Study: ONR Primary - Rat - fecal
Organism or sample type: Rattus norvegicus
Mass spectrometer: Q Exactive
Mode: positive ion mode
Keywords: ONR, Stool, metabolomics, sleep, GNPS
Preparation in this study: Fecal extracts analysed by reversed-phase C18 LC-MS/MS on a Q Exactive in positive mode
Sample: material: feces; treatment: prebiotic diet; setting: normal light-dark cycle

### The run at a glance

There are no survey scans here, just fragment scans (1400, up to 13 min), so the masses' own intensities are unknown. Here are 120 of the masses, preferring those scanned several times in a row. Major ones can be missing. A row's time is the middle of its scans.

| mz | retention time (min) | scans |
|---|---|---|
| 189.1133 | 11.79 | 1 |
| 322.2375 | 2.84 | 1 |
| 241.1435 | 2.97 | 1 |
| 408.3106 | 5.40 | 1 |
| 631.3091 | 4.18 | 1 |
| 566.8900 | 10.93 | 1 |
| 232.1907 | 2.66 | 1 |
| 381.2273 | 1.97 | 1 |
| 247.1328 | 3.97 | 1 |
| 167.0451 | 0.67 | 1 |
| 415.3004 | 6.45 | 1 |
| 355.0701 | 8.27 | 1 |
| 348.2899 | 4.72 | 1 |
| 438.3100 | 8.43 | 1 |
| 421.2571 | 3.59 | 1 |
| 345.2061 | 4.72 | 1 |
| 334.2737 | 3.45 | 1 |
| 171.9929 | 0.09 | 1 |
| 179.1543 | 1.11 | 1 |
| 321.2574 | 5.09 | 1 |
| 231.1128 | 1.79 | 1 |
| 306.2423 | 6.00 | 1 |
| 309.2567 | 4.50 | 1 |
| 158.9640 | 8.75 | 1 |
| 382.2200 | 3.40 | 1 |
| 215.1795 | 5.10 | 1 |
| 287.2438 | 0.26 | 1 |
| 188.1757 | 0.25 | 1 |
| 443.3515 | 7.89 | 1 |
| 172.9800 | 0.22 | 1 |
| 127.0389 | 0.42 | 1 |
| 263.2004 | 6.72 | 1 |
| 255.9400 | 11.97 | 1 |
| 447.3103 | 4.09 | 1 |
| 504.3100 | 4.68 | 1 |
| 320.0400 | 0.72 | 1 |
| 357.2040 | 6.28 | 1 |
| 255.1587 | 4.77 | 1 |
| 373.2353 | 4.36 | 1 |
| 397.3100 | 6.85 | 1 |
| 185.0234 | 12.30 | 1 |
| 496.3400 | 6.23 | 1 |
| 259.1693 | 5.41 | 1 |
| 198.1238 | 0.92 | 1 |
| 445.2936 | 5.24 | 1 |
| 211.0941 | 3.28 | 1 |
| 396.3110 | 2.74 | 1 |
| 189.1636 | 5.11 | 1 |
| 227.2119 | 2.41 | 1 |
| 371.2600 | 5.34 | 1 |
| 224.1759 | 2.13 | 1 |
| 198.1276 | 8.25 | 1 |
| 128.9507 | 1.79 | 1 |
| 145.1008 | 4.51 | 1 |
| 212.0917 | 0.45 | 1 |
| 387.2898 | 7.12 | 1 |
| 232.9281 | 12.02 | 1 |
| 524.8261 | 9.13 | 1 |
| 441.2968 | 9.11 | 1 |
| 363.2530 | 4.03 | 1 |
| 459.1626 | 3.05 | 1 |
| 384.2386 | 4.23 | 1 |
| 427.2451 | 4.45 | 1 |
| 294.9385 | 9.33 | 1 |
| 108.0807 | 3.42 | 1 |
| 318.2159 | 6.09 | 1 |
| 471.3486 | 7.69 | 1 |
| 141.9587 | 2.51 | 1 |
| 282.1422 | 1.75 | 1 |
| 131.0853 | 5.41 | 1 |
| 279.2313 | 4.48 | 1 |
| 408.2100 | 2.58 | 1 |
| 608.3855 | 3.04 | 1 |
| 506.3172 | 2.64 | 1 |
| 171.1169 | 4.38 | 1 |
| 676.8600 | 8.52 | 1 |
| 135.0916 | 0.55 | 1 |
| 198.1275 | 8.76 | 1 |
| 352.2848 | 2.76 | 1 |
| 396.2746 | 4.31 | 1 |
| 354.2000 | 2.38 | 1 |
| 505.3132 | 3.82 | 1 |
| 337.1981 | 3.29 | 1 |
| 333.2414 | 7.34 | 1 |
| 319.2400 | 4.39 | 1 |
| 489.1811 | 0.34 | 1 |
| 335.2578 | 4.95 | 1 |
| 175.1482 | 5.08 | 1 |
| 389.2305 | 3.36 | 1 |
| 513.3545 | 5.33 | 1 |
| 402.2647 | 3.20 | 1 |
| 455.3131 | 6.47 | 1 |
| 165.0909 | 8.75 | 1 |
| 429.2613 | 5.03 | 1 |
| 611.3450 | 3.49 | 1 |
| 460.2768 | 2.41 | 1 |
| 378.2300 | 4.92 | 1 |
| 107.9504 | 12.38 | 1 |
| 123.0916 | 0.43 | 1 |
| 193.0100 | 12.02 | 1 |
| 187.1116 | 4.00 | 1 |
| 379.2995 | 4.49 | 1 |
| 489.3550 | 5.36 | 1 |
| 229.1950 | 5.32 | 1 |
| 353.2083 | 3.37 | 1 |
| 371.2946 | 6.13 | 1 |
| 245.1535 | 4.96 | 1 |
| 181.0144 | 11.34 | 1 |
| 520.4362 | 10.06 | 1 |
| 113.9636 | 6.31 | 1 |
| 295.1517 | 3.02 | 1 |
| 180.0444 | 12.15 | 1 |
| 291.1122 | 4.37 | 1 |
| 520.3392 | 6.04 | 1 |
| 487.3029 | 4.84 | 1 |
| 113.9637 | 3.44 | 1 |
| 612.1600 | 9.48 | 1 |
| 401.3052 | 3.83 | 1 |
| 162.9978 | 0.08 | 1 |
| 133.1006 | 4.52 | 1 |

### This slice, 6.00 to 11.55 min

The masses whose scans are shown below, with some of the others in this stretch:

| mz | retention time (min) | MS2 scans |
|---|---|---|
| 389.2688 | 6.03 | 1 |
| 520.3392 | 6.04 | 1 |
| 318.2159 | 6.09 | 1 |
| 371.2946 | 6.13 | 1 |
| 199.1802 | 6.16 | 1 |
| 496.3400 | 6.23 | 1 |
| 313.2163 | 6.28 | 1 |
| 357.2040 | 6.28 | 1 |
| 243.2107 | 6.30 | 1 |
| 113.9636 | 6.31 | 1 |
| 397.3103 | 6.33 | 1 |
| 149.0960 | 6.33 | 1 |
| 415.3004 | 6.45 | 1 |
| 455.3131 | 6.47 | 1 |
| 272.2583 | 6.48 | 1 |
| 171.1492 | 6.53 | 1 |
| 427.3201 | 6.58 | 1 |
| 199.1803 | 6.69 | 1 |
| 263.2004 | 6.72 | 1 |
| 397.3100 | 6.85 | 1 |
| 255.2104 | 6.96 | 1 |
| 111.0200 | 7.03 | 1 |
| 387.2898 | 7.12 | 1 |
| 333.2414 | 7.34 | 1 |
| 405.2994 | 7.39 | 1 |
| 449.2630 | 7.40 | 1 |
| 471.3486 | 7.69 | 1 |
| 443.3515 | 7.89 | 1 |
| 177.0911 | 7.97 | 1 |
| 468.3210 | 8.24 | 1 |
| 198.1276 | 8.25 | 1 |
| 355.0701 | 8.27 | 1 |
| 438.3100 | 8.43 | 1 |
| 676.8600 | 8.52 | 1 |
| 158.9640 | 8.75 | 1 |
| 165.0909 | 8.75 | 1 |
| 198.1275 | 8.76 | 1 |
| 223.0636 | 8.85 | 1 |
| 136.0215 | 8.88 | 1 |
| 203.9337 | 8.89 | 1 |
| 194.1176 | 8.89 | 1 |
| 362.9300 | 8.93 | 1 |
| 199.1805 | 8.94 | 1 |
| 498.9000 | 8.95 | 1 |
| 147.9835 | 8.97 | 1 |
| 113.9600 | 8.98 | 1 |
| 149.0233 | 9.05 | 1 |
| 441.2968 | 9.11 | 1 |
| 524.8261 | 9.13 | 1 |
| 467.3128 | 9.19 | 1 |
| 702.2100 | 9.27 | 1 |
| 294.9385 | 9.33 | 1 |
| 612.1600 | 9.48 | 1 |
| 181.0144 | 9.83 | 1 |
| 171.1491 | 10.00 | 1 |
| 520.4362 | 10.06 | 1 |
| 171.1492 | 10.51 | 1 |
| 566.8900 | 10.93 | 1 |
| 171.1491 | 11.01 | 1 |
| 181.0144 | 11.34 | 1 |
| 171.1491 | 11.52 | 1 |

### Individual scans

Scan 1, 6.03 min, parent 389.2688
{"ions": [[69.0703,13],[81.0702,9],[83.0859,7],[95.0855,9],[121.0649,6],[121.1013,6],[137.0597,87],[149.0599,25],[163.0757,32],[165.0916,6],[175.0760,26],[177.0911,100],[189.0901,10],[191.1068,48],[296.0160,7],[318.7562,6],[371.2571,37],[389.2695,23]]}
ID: Composition C24H37O4+; not identified further.
Assigned peaks: 389.2695: C24H37O4+ (precursor) | 371.2571: C24H35O3+ (H2O lost) | 191.1068: C12H15O2+ (C12H22O2 lost) | 177.0911: C11H13O2+ | 175.0760: C11H11O2+ | 165.0916: C10H13O2+ | 163.0757: C10H11O2+ | 149.0599: C9H9O2+ | 137.0597: C8H9O2+ | 121.1013: C9H13+ | 121.0649: C8H9O+ | 95.0855: C7H11+ | 83.0859: C6H11+ | 81.0702: C6H9+ | 69.0703: C5H9+

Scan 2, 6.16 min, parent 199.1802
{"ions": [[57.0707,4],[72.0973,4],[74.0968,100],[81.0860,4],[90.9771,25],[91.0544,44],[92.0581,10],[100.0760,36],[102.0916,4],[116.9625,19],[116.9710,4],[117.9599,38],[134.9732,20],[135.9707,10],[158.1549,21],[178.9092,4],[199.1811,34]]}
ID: Likely formula C11H22N2O ([M+H]+, ion C11H23N2O+). Class: Organic carbonic acids and derivatives.
Assigned peaks: 199.1811: C11H23N2O+ (precursor) | 158.1549: C9H20NO+ (C2H3N lost) | 100.0760: C5H10NO+ (C6H13N lost) | 91.0544: C7H7+ | 74.0968: C4H12N+ (C7H11NO lost)
Structure candidates for C11H22N2O [M+H]+, most likely first: 3-cyclohexyl-1,1-diethylurea, CCN(CC)C(=O)NC1CCCCC1 0.38 | not listed 0.62

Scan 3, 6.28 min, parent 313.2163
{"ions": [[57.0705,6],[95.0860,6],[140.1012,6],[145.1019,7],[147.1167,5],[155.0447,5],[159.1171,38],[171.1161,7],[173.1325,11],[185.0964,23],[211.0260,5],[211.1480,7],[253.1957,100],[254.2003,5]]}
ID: Composition C21H29O2+; not identified further.
Assigned peaks: 253.1957: C19H25+ (C2H4O2 lost) | 211.1480: C16H19+ (C5H10O2 lost) | 185.0964: C13H13O+ (C8H16O lost) | 173.1325: C13H17+ (C8H12O2 lost) | 171.1161: C13H15+ (C8H14O2 lost) | 159.1171: C12H15+ (C9H14O2 lost) | 147.1167: C11H15+ (C10H14O2 lost) | 145.1019: C11H13+ (C10H16O2 lost) | 95.0860: C7H11+ | 57.0705: C4H9+

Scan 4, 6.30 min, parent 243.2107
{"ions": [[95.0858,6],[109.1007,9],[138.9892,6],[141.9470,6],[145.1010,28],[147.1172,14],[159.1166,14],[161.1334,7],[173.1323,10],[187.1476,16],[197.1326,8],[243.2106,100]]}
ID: Composition C18H27+; not identified further.
Assigned peaks: 243.2106: C18H27+ (precursor) | 187.1476: C14H19+ (C4H8 lost) | 173.1323: C13H17+ (C5H10 lost) | 161.1334: C12H17+ (C6H10 lost) | 159.1166: C12H15+ (C6H12 lost) | 147.1172: C11H15+ (C7H12 lost) | 145.1010: C11H13+ (C7H14 lost) | 109.1007: C8H13+ (C10H14 lost) | 95.0858: C7H11+ (C11H16 lost)

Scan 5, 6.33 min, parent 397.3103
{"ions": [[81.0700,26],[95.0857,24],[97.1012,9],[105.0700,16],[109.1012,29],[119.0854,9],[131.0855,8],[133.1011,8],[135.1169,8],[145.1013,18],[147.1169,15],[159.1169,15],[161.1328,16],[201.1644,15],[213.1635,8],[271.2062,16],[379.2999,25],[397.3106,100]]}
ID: Composition C27H41O2+; not identified further. Class: Steroids and steroid derivatives.
Assigned peaks: 397.3106: C27H41O2+ (precursor) | 379.2999: C27H39O+ (H2O lost) | 271.2062: C19H27O+ (C8H14O lost) | 213.1635: C16H21+ (C11H20O2 lost) | 201.1644: C15H21+ (C12H20O2 lost) | 161.1328: C12H17+ | 159.1169: C12H15+ | 147.1169: C11H15+ | 145.1013: C11H13+ | 135.1169: C10H15+ | 133.1011: C10H13+ | 131.0855: C10H11+ | 119.0854: C9H11+ | 109.1012: C8H13+ | 105.0700: C8H9+ | 97.1012: C7H13+ | 95.0857: C7H11+ | 81.0700: C6H9+

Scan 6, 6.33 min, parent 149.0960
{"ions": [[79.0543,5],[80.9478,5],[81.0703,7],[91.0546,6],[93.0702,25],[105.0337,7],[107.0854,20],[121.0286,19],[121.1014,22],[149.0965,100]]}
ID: Composition C10H13O+; not identified further.
Assigned peaks: 149.0965: C10H13O+ (precursor) | 121.1014: C9H13+ (CO lost) | 107.0854: C8H11+ (C2H2O lost) | 105.0337: C7H5O+ (C3H8 lost) | 93.0702: C7H9+ (C3H4O lost) | 91.0546: C7H7+ (C3H6O lost) | 81.0703: C6H9+ (C4H4O lost) | 79.0543: C6H7+ (C4H6O lost)

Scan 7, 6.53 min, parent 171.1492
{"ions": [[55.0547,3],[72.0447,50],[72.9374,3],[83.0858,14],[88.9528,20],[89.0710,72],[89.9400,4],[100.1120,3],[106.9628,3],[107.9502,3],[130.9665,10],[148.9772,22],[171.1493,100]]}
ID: Composition C9H19N2O+; not identified further.
Assigned peaks: 171.1493: C9H19N2O+ (precursor) | 100.1120: C6H14N+ (C3H5NO lost) | 89.0710: C3H9N2O+ (C6H10 lost) | 83.0858: C6H11+ (C3H8N2O lost) | 72.0447: C3H6NO+ (C6H13N lost) | 55.0547: C4H7+ (C5H12N2O lost)
Structure candidates for C9H18N2O [M+H]+, most likely first: 3-Cyclohexyl-1,1-dimethylurea, CN(C)C(=O)NC1CCCCC1 0.37 | not listed 0.63

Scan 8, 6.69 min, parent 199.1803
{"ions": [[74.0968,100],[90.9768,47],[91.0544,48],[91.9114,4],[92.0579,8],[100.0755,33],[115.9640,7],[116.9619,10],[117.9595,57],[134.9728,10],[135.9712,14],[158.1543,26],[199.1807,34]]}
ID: Likely formula C11H22N2O ([M+H]+, ion C11H23N2O+). Class: Organic carbonic acids and derivatives.
Assigned peaks: 199.1807: C11H23N2O+ (precursor) | 158.1543: C9H20NO+ (C2H3N lost) | 100.0755: C5H10NO+ (C6H13N lost) | 91.0544: C7H7+ | 74.0968: C4H12N+ (C7H11NO lost)
Structure candidates for C11H22N2O [M+H]+, most likely first: 3-cyclohexyl-1,1-diethylurea, CCN(CC)C(=O)NC1CCCCC1 0.38 | not listed 0.62

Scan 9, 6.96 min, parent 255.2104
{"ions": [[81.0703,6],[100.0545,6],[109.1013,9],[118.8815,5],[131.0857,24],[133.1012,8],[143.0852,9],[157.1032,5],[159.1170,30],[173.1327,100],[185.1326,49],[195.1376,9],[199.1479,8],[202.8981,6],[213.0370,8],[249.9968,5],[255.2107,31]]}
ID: Composition C19H27+; not identified further.
Assigned peaks: 255.2107: C19H27+ (precursor) | 199.1479: C15H19+ (C4H8 lost) | 185.1326: C14H17+ (C5H10 lost) | 173.1327: C13H17+ (C6H10 lost) | 159.1170: C12H15+ (C7H12 lost) | 143.0852: C11H11+ (C8H16 lost) | 133.1012: C10H13+ (C9H14 lost) | 131.0857: C10H11+ (C9H16 lost) | 109.1013: C8H13+ (C11H14 lost) | 81.0703: C6H9+ (C13H18 lost)
Structure candidates, most likely first: 18-Norabieta-8,11,13-trien-4-ol, CC(C)c1ccc2c(c1)CCC1C(C)(O)CCCC21C as [M+H-H2O]+ 0.30 | C=C1CCCC2(C)c3ccc(C(C)C)cc3CCC12 as [M+H]+ 0.17 | CC1=CCC2(C)c3ccc(C(C)C)cc3CCC2C1 as [M+H]+ 0.04 | not listed 0.49

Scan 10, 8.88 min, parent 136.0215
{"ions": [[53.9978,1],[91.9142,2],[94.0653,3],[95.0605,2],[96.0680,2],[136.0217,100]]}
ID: Tentative composition C7H6NS+.

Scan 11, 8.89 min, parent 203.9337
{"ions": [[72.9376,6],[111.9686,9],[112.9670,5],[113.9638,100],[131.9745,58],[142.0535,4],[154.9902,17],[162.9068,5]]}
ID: Reads as inorganic or metal-containing ion.

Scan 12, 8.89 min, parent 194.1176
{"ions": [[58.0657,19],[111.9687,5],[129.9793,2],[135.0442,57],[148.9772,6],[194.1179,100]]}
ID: Composition C11H16NO2+; not identified further. This scan alone may not settle the call.
Assigned peaks: 194.1179: C11H16NO2+ (precursor) | 135.0442: C8H7O2+ (C3H9N lost) | 58.0657: C3H8N+ (C8H8O2 lost)
Structure candidates for C11H16NO2 [M]+, most likely first: (4-carboxyphenyl)methyl-trimethylazanium, C[N+](C)(C)Cc1ccc(C(=O)O)cc1 0.47 | not listed 0.53

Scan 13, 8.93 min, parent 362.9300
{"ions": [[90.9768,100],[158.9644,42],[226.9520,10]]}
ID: Reads as salt cluster ion.

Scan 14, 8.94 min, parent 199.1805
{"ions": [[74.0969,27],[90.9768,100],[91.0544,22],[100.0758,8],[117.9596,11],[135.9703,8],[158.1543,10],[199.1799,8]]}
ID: Tentative composition C11H23N2O+. Some main peaks are unassigned, so the spectrum may be mixed.

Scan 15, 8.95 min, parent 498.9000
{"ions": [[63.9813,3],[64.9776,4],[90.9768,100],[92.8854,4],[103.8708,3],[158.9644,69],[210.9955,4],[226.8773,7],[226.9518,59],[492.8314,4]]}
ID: Reads as salt cluster ion.

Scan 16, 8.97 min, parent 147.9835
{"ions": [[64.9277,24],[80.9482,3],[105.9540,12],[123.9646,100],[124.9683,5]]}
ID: Reads as inorganic or metal-containing ion.

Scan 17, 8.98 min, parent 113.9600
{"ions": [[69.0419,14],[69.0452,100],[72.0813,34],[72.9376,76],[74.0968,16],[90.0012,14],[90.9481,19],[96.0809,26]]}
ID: Reads as inorganic or metal-containing ion. This scan alone may not settle the call.

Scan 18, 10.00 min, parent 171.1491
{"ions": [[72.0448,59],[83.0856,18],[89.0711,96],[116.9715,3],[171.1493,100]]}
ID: Likely formula C9H18N2O ([M+H]+, ion C9H19N2O+).
Assigned peaks: 171.1493: C9H19N2O+ (precursor) | 89.0711: C3H9N2O+ (C6H10 lost) | 83.0856: C6H11+ (C3H8N2O lost) | 72.0448: C3H6NO+ (C6H13N lost)
Structure candidates for C9H18N2O [M+H]+, most likely first: 3-Cyclohexyl-1,1-dimethylurea, CN(C)C(=O)NC1CCCCC1 0.28 | not listed 0.72

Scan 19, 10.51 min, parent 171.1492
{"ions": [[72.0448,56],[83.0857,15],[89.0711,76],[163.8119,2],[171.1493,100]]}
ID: Likely formula C9H18N2O ([M+H]+, ion C9H19N2O+).
Assigned peaks: 171.1493: C9H19N2O+ (precursor) | 89.0711: C3H9N2O+ (C6H10 lost) | 83.0857: C6H11+ (C3H8N2O lost) | 72.0448: C3H6NO+ (C6H13N lost)
Structure candidates for C9H18N2O [M+H]+, most likely first: 3-Cyclohexyl-1,1-dimethylurea, CN(C)C(=O)NC1CCCCC1 0.28 | not listed 0.72

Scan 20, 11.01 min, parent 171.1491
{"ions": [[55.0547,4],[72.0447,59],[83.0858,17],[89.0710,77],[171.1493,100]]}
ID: Likely formula C9H18N2O ([M+H]+, ion C9H19N2O+).
Assigned peaks: 171.1493: C9H19N2O+ (precursor) | 89.0710: C3H9N2O+ (C6H10 lost) | 83.0858: C6H11+ (C3H8N2O lost) | 72.0447: C3H6NO+ (C6H13N lost) | 55.0547: C4H7+ (C5H12N2O lost)
Structure candidates for C9H18N2O [M+H]+, most likely first: 3-Cyclohexyl-1,1-dimethylurea, CN(C)C(=O)NC1CCCCC1 0.28 | not listed 0.72

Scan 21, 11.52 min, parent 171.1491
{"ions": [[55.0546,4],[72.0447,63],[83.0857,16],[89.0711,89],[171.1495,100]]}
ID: Likely formula C9H18N2O ([M+H]+, ion C9H19N2O+).
Assigned peaks: 171.1495: C9H19N2O+ (precursor) | 89.0711: C3H9N2O+ (C6H10 lost) | 83.0857: C6H11+ (C3H8N2O lost) | 72.0447: C3H6NO+ (C6H13N lost) | 55.0546: C4H7+ (C5H12N2O lost)
Structure candidates for C9H18N2O [M+H]+, most likely first: 3-Cyclohexyl-1,1-dimethylurea, CN(C)C(=O)NC1CCCCC1 0.28 | not listed 0.72

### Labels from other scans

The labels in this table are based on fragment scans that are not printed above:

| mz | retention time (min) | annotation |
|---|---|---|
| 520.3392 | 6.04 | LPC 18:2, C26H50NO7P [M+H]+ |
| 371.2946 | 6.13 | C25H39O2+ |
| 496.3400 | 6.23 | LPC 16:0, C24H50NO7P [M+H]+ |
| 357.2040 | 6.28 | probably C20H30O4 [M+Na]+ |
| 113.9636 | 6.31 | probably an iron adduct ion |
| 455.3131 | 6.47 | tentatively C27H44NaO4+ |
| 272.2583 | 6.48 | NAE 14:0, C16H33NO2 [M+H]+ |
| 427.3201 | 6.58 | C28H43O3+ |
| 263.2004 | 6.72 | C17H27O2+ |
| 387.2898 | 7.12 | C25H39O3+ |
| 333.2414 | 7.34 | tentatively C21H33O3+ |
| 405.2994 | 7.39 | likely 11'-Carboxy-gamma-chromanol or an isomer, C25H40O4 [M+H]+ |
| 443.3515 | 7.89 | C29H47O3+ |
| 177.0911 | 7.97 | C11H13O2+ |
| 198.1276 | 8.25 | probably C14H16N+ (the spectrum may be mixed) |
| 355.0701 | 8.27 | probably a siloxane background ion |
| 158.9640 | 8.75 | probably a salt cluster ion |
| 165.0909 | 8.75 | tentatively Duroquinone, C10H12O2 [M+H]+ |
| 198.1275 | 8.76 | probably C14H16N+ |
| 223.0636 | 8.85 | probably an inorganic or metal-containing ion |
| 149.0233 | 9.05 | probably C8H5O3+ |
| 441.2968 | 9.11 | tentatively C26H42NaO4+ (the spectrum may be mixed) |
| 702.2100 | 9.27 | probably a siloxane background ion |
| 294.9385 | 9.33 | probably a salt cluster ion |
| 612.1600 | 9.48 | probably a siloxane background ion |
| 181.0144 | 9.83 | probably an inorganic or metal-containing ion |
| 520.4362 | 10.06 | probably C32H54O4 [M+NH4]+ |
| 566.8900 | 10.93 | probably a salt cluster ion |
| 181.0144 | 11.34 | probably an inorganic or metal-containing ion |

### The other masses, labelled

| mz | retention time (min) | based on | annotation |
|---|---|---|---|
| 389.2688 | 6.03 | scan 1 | C24H37O4+ |
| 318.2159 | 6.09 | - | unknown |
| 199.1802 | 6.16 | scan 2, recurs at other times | probably C11H22N2O [M+H]+ (perhaps background, or a peak's tail) |
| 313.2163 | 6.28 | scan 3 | C21H29O2+ |
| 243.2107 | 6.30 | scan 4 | C18H27+ |
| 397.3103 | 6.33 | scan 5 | C27H41O2+ |
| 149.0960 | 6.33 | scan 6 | C10H13O+ |
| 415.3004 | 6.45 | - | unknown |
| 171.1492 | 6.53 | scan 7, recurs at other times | C9H19N2O+ (perhaps background, or a peak's tail) |
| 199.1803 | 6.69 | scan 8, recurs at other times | probably C11H22N2O [M+H]+ (perhaps background, or a peak's tail) |
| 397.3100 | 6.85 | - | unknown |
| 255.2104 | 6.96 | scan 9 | C19H27+ |
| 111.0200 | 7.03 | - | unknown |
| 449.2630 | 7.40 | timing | probably [M+2Na-H]+ of the molecule that gives 405.2994 (likely 11'-Carboxy-gamma-chromanol or an isomer) |
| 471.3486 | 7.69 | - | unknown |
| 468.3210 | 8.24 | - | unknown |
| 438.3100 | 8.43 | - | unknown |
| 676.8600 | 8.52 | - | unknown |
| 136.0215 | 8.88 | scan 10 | tentatively C7H6NS+ |
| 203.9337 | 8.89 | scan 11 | probably an inorganic or metal-containing ion |
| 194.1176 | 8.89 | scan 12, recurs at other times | probably C11H16NO2+ (perhaps background, or a peak's tail) |
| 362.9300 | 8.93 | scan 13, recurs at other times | probably a salt cluster ion (perhaps background, or a peak's tail) |
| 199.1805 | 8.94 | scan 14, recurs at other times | tentatively C11H23N2O+ (the spectrum may be mixed) (perhaps background, or a peak's tail) |
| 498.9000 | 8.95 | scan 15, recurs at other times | probably a salt cluster ion (perhaps background, or a peak's tail) |
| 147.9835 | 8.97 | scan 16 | probably an inorganic or metal-containing ion |
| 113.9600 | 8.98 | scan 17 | probably an inorganic or metal-containing ion |
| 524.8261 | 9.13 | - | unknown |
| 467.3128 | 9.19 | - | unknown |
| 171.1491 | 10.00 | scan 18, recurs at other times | probably C9H18N2O [M+H]+ (perhaps background, or a peak's tail) |
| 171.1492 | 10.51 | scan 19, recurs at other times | probably C9H18N2O [M+H]+ (perhaps background, or a peak's tail) |
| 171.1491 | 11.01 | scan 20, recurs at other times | probably C9H18N2O [M+H]+ (perhaps background, or a peak's tail) |
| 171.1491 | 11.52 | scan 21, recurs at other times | probably C9H18N2O [M+H]+ (perhaps background, or a peak's tail) |

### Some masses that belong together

- At 7.39 min, 2 masses probably come from one molecule, likely 11'-Carboxy-gamma-chromanol or an isomer (C25H40O4): 405.2994 [M+H]+ and 449.2630 [M+2Na-H]+.